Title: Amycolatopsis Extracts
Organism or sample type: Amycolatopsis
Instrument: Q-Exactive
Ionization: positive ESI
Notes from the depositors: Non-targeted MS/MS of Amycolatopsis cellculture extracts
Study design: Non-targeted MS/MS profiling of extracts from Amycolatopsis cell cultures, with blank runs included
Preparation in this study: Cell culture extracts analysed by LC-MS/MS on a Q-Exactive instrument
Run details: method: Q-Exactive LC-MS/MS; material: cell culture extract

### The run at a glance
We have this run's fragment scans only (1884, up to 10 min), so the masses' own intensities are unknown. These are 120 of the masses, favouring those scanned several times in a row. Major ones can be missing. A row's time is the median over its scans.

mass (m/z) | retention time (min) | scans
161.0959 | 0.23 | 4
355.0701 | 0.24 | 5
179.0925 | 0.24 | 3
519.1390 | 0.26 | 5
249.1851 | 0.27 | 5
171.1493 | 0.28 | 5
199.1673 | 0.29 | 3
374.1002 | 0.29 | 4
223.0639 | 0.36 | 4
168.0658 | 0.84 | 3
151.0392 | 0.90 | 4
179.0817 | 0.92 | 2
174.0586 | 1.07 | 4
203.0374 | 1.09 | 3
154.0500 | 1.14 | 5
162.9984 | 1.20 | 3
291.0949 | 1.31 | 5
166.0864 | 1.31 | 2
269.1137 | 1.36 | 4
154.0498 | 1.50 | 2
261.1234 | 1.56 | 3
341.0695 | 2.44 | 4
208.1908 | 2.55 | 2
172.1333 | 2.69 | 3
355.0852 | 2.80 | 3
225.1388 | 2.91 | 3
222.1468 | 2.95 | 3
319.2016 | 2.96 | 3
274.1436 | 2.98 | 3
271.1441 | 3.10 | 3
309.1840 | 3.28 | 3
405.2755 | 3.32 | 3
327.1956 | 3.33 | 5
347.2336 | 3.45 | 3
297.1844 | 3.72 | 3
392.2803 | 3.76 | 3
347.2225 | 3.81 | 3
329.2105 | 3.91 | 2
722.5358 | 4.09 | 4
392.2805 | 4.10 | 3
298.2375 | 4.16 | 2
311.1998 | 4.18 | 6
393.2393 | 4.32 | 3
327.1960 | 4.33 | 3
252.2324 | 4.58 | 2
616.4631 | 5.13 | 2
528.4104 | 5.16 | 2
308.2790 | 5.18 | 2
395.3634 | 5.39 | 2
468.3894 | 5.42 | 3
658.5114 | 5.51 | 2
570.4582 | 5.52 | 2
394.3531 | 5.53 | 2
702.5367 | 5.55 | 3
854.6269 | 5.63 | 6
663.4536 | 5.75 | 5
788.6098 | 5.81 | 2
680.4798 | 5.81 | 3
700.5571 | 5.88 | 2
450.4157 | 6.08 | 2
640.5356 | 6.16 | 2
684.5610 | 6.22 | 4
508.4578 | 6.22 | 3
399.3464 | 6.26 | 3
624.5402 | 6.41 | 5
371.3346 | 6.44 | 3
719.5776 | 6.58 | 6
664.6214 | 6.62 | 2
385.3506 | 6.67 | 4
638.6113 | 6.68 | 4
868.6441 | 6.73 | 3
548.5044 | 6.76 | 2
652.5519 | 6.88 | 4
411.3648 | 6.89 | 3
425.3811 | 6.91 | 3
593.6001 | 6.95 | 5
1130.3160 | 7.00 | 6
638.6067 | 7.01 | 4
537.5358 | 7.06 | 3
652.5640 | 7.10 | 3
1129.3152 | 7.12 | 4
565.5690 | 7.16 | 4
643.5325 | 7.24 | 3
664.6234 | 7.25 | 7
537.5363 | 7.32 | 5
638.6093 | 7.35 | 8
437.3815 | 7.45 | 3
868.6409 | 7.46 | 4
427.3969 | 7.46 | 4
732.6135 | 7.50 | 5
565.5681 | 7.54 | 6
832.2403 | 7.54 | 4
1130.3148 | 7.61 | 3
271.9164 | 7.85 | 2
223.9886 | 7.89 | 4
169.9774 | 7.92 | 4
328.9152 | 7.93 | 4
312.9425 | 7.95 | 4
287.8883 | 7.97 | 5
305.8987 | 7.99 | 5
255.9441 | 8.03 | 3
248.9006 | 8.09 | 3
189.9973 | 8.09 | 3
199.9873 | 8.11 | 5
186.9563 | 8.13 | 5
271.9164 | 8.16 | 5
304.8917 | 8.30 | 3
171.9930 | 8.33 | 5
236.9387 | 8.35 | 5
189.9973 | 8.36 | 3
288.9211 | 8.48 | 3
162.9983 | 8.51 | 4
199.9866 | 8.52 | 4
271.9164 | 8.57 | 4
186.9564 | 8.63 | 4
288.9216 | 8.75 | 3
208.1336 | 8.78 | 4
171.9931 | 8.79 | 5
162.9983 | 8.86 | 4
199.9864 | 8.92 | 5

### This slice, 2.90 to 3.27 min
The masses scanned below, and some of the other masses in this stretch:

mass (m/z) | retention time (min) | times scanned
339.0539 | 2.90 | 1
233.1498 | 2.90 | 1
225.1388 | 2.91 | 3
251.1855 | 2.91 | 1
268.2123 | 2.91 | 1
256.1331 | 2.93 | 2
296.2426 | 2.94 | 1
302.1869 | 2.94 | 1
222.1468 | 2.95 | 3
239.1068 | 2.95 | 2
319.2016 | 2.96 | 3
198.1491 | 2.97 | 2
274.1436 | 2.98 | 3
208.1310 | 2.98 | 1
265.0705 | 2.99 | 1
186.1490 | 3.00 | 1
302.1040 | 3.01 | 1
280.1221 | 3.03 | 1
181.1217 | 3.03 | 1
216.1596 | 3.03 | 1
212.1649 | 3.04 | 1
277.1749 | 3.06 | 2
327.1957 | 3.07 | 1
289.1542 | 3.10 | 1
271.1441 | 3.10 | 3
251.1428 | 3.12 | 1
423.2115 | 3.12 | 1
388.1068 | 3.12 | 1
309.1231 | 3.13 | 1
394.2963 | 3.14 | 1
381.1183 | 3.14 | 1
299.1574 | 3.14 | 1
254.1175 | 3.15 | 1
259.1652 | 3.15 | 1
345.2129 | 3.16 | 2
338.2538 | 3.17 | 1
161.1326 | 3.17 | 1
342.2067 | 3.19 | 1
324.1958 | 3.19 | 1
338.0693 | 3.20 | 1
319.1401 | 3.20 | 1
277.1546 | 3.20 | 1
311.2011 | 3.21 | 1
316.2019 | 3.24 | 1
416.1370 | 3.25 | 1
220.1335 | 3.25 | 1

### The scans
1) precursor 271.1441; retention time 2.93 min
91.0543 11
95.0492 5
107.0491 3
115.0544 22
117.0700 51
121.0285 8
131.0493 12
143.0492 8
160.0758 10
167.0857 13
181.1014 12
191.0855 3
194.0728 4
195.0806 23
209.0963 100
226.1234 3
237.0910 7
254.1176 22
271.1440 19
Likely formula C16H18N2O2 ([M+H]+, ion C16H19N2O2+).
Fragment ions:
  271.1440 C16H19N2O2+ precursor
  254.1176 C16H16NO2+ (NH3 lost)
  209.0963 C15H13O+ (CH6N2O lost)
  195.0806 C14H11O+ (C2H8N2O lost)
  181.1014 C14H13+ (C2H6N2O2 lost)
  167.0857 C13H11+
  160.0758 C10H10NO+
  143.0492 C10H7O+
  131.0493 C9H7O+
  121.0285 C7H5O2+
  117.0700 C9H9+
  115.0544 C9H7+
  95.0492 C6H7O+
  91.0543 C7H7+

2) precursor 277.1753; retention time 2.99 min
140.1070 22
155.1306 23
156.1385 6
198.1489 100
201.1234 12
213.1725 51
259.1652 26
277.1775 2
Best ion formula, uncertain: C15H26NaO3+. This ion alone may not settle the call. Some main peaks are unassigned, so the spectrum may be mixed.

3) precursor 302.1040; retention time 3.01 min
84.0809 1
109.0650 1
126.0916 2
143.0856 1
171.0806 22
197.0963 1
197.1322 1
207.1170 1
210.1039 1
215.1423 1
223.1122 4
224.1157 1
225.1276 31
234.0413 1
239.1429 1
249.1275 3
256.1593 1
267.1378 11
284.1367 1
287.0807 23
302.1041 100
Best ion formula, uncertain: C12H17N5NaOS+. This ion alone may not settle the call.

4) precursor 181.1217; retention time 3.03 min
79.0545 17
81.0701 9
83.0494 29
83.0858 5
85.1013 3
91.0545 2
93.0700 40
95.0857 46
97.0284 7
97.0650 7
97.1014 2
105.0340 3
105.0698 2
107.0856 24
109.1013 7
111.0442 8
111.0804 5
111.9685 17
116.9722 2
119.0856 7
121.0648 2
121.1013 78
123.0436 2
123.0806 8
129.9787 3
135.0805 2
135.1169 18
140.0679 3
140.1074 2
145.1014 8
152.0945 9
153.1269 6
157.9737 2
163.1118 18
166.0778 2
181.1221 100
The ion is C11H17O2+.
Fragment ions:
  181.1221 C11H17O2+ precursor
  163.1118 C11H15O+ (H2O lost)
  153.1269 C10H17O+ (CO lost)
  145.1014 C11H13+ (2 H2O lost)
  135.1169 C10H15+ (CH2O2 lost)
  123.0806 C8H11O+ (C3H6O lost)
  121.1013 C9H13+ (C2H4O2 lost)
  119.0856 C9H11+ (C2H6O2 lost)
  111.0804 C7H11O+ (C4H6O lost)
  111.0442 C6H7O2+ (C5H10 lost)
  109.1013 C8H13+ (C3H4O2 lost)
  107.0856 C8H11+ (C3H6O2 lost)
  97.0650 C6H9O+ (C5H8O lost)
  97.0284 C5H5O2+ (C6H12 lost)
  95.0857 C7H11+ (C4H6O2 lost)
  93.0700 C7H9+ (C4H8O2 lost)
  83.0858 C6H11+ (C5H6O2 lost)
  83.0494 C5H7O+ (C6H10O lost)
  81.0701 C6H9+
  79.0545 C6H7+

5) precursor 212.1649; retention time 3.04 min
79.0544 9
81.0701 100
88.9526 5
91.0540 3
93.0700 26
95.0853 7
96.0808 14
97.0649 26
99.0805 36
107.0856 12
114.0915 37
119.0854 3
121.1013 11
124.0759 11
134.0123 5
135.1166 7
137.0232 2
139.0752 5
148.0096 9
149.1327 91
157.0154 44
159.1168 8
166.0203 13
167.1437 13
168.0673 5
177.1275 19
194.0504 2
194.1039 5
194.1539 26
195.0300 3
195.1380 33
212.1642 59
Likely formula C12H21NO2 ([M+H]+, ion C12H22NO2+).
Fragment ions:
  212.1642 C12H22NO2+ precursor
  195.1380 C12H19O2+ (NH3 lost)
  194.1539 C12H20NO+ (H2O lost)
  177.1275 C12H17O+ (H2O + NH3 lost)
  167.1437 C11H19O+ (CH3NO lost)
  159.1168 C12H15+ (2 H2O + NH3 lost)
  149.1327 C11H17+ (CH5NO2 lost)
  139.0752 C8H11O2+ (C4H11N lost)
  135.1166 C10H15+ (C2H7NO2 lost)
  124.0759 C7H10NO+ (C5H12O lost)
  121.1013 C9H13+ (C3H9NO2 lost)
  114.0915 C6H12NO+ (C6H10O lost)
  107.0856 C8H11+
  99.0805 C6H11O+
  97.0649 C6H9O+
  96.0808 C6H10N+
  95.0853 C7H11+
  93.0700 C7H9+
  81.0701 C6H9+
  79.0544 C6H7+

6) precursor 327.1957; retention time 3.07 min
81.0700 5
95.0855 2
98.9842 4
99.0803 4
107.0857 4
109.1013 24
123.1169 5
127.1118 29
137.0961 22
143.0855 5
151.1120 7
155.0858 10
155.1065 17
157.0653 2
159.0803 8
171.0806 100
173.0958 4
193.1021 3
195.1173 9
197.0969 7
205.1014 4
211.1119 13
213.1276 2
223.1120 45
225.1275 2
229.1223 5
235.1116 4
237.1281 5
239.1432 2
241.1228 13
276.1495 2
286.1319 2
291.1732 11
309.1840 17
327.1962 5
The ion is C21H27O3+.
Fragment ions:
  327.1962 C21H27O3+ precursor
  309.1840 C21H25O2+ (H2O lost)
  291.1732 C21H23O+ (2 H2O lost)
  241.1228 C16H17O2+ (C5H10O lost)
  237.1281 C17H17O+ (C4H10O2 lost)
  229.1223 C15H17O2+ (C6H10O lost)
  223.1120 C16H15O+
  211.1119 C15H15O+
  197.0969 C14H13O+
  195.1173 C15H15+
  171.0806 C12H11O+
  159.0803 C11H11O+
  155.1065 C9H15O2+
  155.0858 C12H11+
  151.1120 C10H15O+
  143.0855 C11H11+
  137.0961 C9H13O+
  127.1118 C8H15O+
  123.1169 C9H15+
  109.1013 C8H13+
  81.0700 C6H9+

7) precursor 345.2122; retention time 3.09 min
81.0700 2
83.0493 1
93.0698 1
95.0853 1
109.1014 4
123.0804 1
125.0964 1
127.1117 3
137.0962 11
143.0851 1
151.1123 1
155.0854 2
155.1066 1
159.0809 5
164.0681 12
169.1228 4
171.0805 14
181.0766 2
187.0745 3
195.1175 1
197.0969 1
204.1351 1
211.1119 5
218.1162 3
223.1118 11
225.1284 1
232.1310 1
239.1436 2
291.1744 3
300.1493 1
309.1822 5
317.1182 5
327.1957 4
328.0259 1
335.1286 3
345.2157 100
Best ion formula, uncertain: C15H29N4O5+. This spectrum alone may not be enough to confirm it.
Fragment ions:
  345.2157 C15H29N4O5+ precursor
  218.1162 C13H16NO2+
  211.1119 C13H13N3+•
  204.1351 C8H18N3O3+
  187.0745 C12H11O2+
  181.0766 C12H9N2+
  171.0805 C12H11O+
  169.1228 C10H17O2+
  159.0809 C11H11O+
  155.1066 C9H15O2+
  155.0854 C12H11+
  151.1123 C10H15O+
  143.0851 C11H11+
  137.0962 C9H13O+
  127.1117 C8H15O+
  125.0964 C8H13O+
  123.0804 C8H11O+
  109.1014 C8H13+
  95.0853 C7H11+
  93.0698 C7H9+
  83.0493 C5H7O+
  81.0700 C6H9+

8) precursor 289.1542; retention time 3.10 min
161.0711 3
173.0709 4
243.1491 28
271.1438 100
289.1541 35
Likely formula C16H20N2O3 ([M+H]+, ion C16H21N2O3+).
Fragment ions:
  289.1541 C16H21N2O3+ precursor
  271.1438 C16H19N2O2+ (H2O lost)
  243.1491 C15H19N2O+ (CH2O2 lost)

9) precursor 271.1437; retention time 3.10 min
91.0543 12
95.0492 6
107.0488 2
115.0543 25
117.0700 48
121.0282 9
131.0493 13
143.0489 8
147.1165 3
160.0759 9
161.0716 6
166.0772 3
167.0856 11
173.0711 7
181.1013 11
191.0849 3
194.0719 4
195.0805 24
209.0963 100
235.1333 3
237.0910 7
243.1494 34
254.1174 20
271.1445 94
The ion is C16H19N2O2+.
Fragment ions:
  271.1445 C16H19N2O2+ precursor
  254.1174 C16H16NO2+ (NH3 lost)
  243.1494 C15H19N2O+ (CO lost)
  209.0963 C15H13O+ (CH6N2O lost)
  195.0805 C14H11O+ (C2H8N2O lost)
  181.1013 C14H13+ (C2H6N2O2 lost)
  173.0711 C10H9N2O+ (C6H10O lost)
  167.0856 C13H11+
  161.0716 C9H9N2O+
  160.0759 C10H10NO+
  143.0489 C10H7O+
  131.0493 C9H7O+
  121.0282 C7H5O2+
  117.0700 C9H9+
  115.0543 C9H7+
  95.0492 C6H7O+
  91.0543 C7H7+

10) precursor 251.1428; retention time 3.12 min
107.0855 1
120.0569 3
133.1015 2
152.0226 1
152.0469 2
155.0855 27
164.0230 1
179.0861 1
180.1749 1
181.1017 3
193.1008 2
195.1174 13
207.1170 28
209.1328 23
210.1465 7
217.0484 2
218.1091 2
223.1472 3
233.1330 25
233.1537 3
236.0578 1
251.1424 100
The ion is C18H19O+.
Fragment ions:
  251.1424 C18H19O+ precursor
  233.1330 C18H17+ (H2O lost)
  223.1472 C17H19+ (CO lost)
  209.1328 C16H17+ (C2H2O lost)
  207.1170 C16H15+ (C2H4O lost)
  195.1174 C15H15+ (C3H4O lost)
  193.1008 C15H13+ (C3H6O lost)
  181.1017 C14H13+ (C4H6O lost)
  179.0861 C14H11+ (C4H8O lost)
  155.0855 C12H11+ (C6H8O lost)
  133.1015 C10H13+
  107.0855 C8H11+

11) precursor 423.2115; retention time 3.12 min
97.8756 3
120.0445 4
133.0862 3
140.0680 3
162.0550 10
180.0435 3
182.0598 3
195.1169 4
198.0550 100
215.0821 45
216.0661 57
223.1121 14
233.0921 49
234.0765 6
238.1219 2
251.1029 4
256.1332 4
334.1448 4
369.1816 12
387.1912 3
Precursor loses 3 H2O to 369.1816. Tentative formulas, best first: C21H31N2O7+, score 0.08. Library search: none.

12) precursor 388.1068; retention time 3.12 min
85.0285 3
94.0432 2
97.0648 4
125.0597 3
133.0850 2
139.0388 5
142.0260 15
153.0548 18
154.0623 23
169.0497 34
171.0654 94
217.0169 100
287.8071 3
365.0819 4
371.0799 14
Precursor loses NH3 to 371.0799. Tentative formulas, best first: C16H22NO8S+, score 0.71; C19H19ClN3O4+, score 0.09. The first would be C16H18O8S as [M+NH4]+. If C16H22NO8S+: assigned ions: 371.0799 C16H19O8S+, 217.0169 C8H9O5S+, 171.0654 C8H11O4+, 169.0497 C8H9O4+, 153.0548 C8H9O3+, 139.0388 C7H7O3+. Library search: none.

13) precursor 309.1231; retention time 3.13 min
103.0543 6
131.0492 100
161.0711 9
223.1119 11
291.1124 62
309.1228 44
Likely formula C18H16N2O3 ([M+H]+, ion C18H17N2O3+).
Fragment ions:
  309.1228 C18H17N2O3+ precursor
  291.1124 C18H15N2O2+ (H2O lost)
  223.1119 C16H15O+ (C2H2N2O2 lost)
  161.0711 C9H9N2O+
  131.0492 C9H7O+
  103.0543 C8H7+
Candidates for C18H16N2O3 [M+H]+, with the chance of each:
  CC1=C(C(=O)C=Cc2ccccc2)N(O)c2ccccc2N1O: 0.32
  none of these: 0.68

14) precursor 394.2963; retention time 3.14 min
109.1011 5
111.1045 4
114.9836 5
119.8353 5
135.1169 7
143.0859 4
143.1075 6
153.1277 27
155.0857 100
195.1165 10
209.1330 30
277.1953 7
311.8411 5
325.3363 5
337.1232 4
Tentative formulas, best first: C23H40NO4+, score 0.76. If C23H40NO4+: assigned ions: 277.1953 C21H25+, 209.1330 C16H17+, 195.1165 C15H15+, 155.0857 C12H11+, 153.1277 C10H17O+, 143.1075 C8H15O2+, 143.0859 C11H11+, 135.1169 C10H15+, 109.1011 C8H13+. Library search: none.

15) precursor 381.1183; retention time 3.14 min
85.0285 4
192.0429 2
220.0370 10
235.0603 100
Likely formula C18H20O9 ([M+H]+, ion C18H21O9+).
Fragment ions:
  235.0603 C12H11O5+
  220.0370 C11H8O5+•

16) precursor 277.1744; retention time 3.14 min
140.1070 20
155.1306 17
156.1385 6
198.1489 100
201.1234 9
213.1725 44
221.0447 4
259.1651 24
Precursor loses H2O to 259.1651. Tentative formulas, best first: C12H25N2O5+, score 0.75. The first would be C12H24N2O5 as [M+H]+. If C12H25N2O5+: peaks explained: 259.1651 C12H23N2O4+, 201.1234 C9H17N2O3+, 198.1489 C11H20NO2+, 156.1385 C9H18NO+, 140.1070 C8H14NO+. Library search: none.

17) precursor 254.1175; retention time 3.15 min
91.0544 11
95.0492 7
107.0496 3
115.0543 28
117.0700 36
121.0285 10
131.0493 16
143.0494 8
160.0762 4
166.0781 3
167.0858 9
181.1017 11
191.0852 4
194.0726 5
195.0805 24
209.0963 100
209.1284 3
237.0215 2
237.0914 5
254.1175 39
The ion is C16H16NO2+.
Fragment ions:
  254.1175 C16H16NO2+ precursor
  237.0914 C16H13O2+ (NH3 lost)
  209.0963 C15H13O+ (CH3NO lost)
  195.0805 C14H11O+ (C2H5NO lost)
  191.0852 C15H11+ (CH5NO2 lost)
  181.1017 C14H13+ (C2H3NO2 lost)
  167.0858 C13H11+ (C3H5NO2 lost)
  143.0494 C10H7O+
  131.0493 C9H7O+
  121.0285 C7H5O2+
  117.0700 C9H9+
  115.0543 C9H7+
  95.0492 C6H7O+
  91.0544 C7H7+

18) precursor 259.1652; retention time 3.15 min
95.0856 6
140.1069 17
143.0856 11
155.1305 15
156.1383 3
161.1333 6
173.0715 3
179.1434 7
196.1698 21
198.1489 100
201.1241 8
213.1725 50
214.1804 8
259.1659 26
Likely formula C12H22N2O4 ([M+H]+, ion C12H23N2O4+). Class: Carboxylic acids and derivatives.
Fragment ions:
  259.1659 C12H23N2O4+ precursor
  201.1241 C9H17N2O3+ (C3H6O lost)
  198.1489 C11H20NO2+ (CH3NO2 lost)
  143.0856 C11H11+
  140.1069 C8H14NO+
  95.0856 C7H11+
Candidates for C12H22N2O4 [M+H]+, with the chance of each:
  Lorbamate, CCCC(C)(COC(N)=O)COC(=O)NC1CC1: 0.47
  CC1(C)CC(NC(=O)O)CC(C)(CNC(=O)O)C1: 0.08
  none of these: 0.45

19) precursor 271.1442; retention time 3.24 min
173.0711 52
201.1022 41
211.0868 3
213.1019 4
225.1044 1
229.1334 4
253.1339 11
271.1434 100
Likely formula C16H18N2O2 ([M+H]+, ion C16H19N2O2+).
Fragment ions:
  271.1434 C16H19N2O2+ precursor
  253.1339 C16H17N2O+ (H2O lost)
  229.1334 C14H17N2O+ (C2H2O lost)
  213.1019 C13H13N2O+ (C3H6O lost)
  211.0868 C13H11N2O+ (C3H8O lost)
  201.1022 C12H13N2O+ (C4H6O lost)
  173.0711 C10H9N2O+ (C6H10O lost)
Candidates for C16H18N2O2 [M+H]+, with the chance of each:
  CC1(C)C2CCC1(c1nc3ccc(O)cc3[nH]1)C(=O)C2: 0.10
  CC1(C)C2CCC1(c1nc3c(O)cccc3[nH]1)C(=O)C2: 0.07
  CC(=O)C1CC(c2nc3ccccc3c(=O)[nH]2)C1(C)C (in silico): 0.05
  CC(C)C(=O)C1CCCc2nc3ccccc3c(=O)n21: 0.03
  none of these: 0.75

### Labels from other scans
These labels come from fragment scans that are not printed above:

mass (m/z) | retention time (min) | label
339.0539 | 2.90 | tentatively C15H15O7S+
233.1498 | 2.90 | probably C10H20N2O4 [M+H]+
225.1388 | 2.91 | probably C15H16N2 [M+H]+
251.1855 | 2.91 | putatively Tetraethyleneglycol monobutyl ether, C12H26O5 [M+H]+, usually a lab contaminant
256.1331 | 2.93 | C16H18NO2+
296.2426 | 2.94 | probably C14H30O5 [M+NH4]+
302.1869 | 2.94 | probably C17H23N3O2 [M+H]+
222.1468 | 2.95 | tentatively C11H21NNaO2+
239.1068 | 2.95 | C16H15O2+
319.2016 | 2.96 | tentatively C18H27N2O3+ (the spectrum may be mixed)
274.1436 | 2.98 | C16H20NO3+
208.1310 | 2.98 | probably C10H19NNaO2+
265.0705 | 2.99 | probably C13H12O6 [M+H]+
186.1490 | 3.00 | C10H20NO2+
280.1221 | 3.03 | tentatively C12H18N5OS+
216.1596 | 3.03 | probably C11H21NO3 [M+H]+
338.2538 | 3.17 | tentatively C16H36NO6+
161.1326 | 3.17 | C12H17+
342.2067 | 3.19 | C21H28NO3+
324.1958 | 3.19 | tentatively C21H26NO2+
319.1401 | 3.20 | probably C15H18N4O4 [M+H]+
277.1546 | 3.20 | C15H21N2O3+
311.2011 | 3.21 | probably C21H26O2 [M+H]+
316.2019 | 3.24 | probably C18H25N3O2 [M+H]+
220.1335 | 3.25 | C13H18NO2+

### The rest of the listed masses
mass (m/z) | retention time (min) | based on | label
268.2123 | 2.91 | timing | probably [M+NH4]+ of the molecule that gives 251.1855 (putatively Tetraethyleneglycol monobutyl ether), usually a lab contaminant
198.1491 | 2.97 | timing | probably [M+H-H2O]+ of the molecule that gives 216.1596 (C11H21NO3)
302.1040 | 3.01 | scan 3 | tentatively C12H17N5NaOS+
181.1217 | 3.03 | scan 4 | C11H17O2+
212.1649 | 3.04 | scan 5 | probably C12H21NO2 [M+H]+
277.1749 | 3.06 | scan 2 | tentatively C15H26NaO3+ (the spectrum may be mixed)
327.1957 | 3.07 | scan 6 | C21H27O3+
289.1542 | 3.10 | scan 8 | probably C16H20N2O3 [M+H]+
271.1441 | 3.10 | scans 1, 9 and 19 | probably C16H18N2O2 [M+H]+
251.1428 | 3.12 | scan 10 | C18H19O+
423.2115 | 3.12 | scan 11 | unknown
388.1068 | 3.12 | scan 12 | unknown
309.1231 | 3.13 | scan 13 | probably C18H16N2O3 [M+H]+
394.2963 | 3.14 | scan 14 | unknown
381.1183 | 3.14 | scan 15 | probably C18H20O9 [M+H]+
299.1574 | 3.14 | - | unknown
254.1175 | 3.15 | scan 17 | C16H16NO2+
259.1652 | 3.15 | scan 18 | probably C12H22N2O4 [M+H]+
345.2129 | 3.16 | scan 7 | tentatively C15H29N4O5+
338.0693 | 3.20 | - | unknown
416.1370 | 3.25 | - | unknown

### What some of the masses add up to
- At 2.91 min, 2 masses probably come from one molecule, putatively Tetraethyleneglycol monobutyl ether (C12H26O5), usually a lab contaminant: 251.1855 [M+H]+ and 268.2123 [M+NH4]+.
- At 3.03 min, 2 masses probably come from one molecule, C11H21NO3: 216.1596 [M+H]+ and 198.1491 [M+H-H2O]+.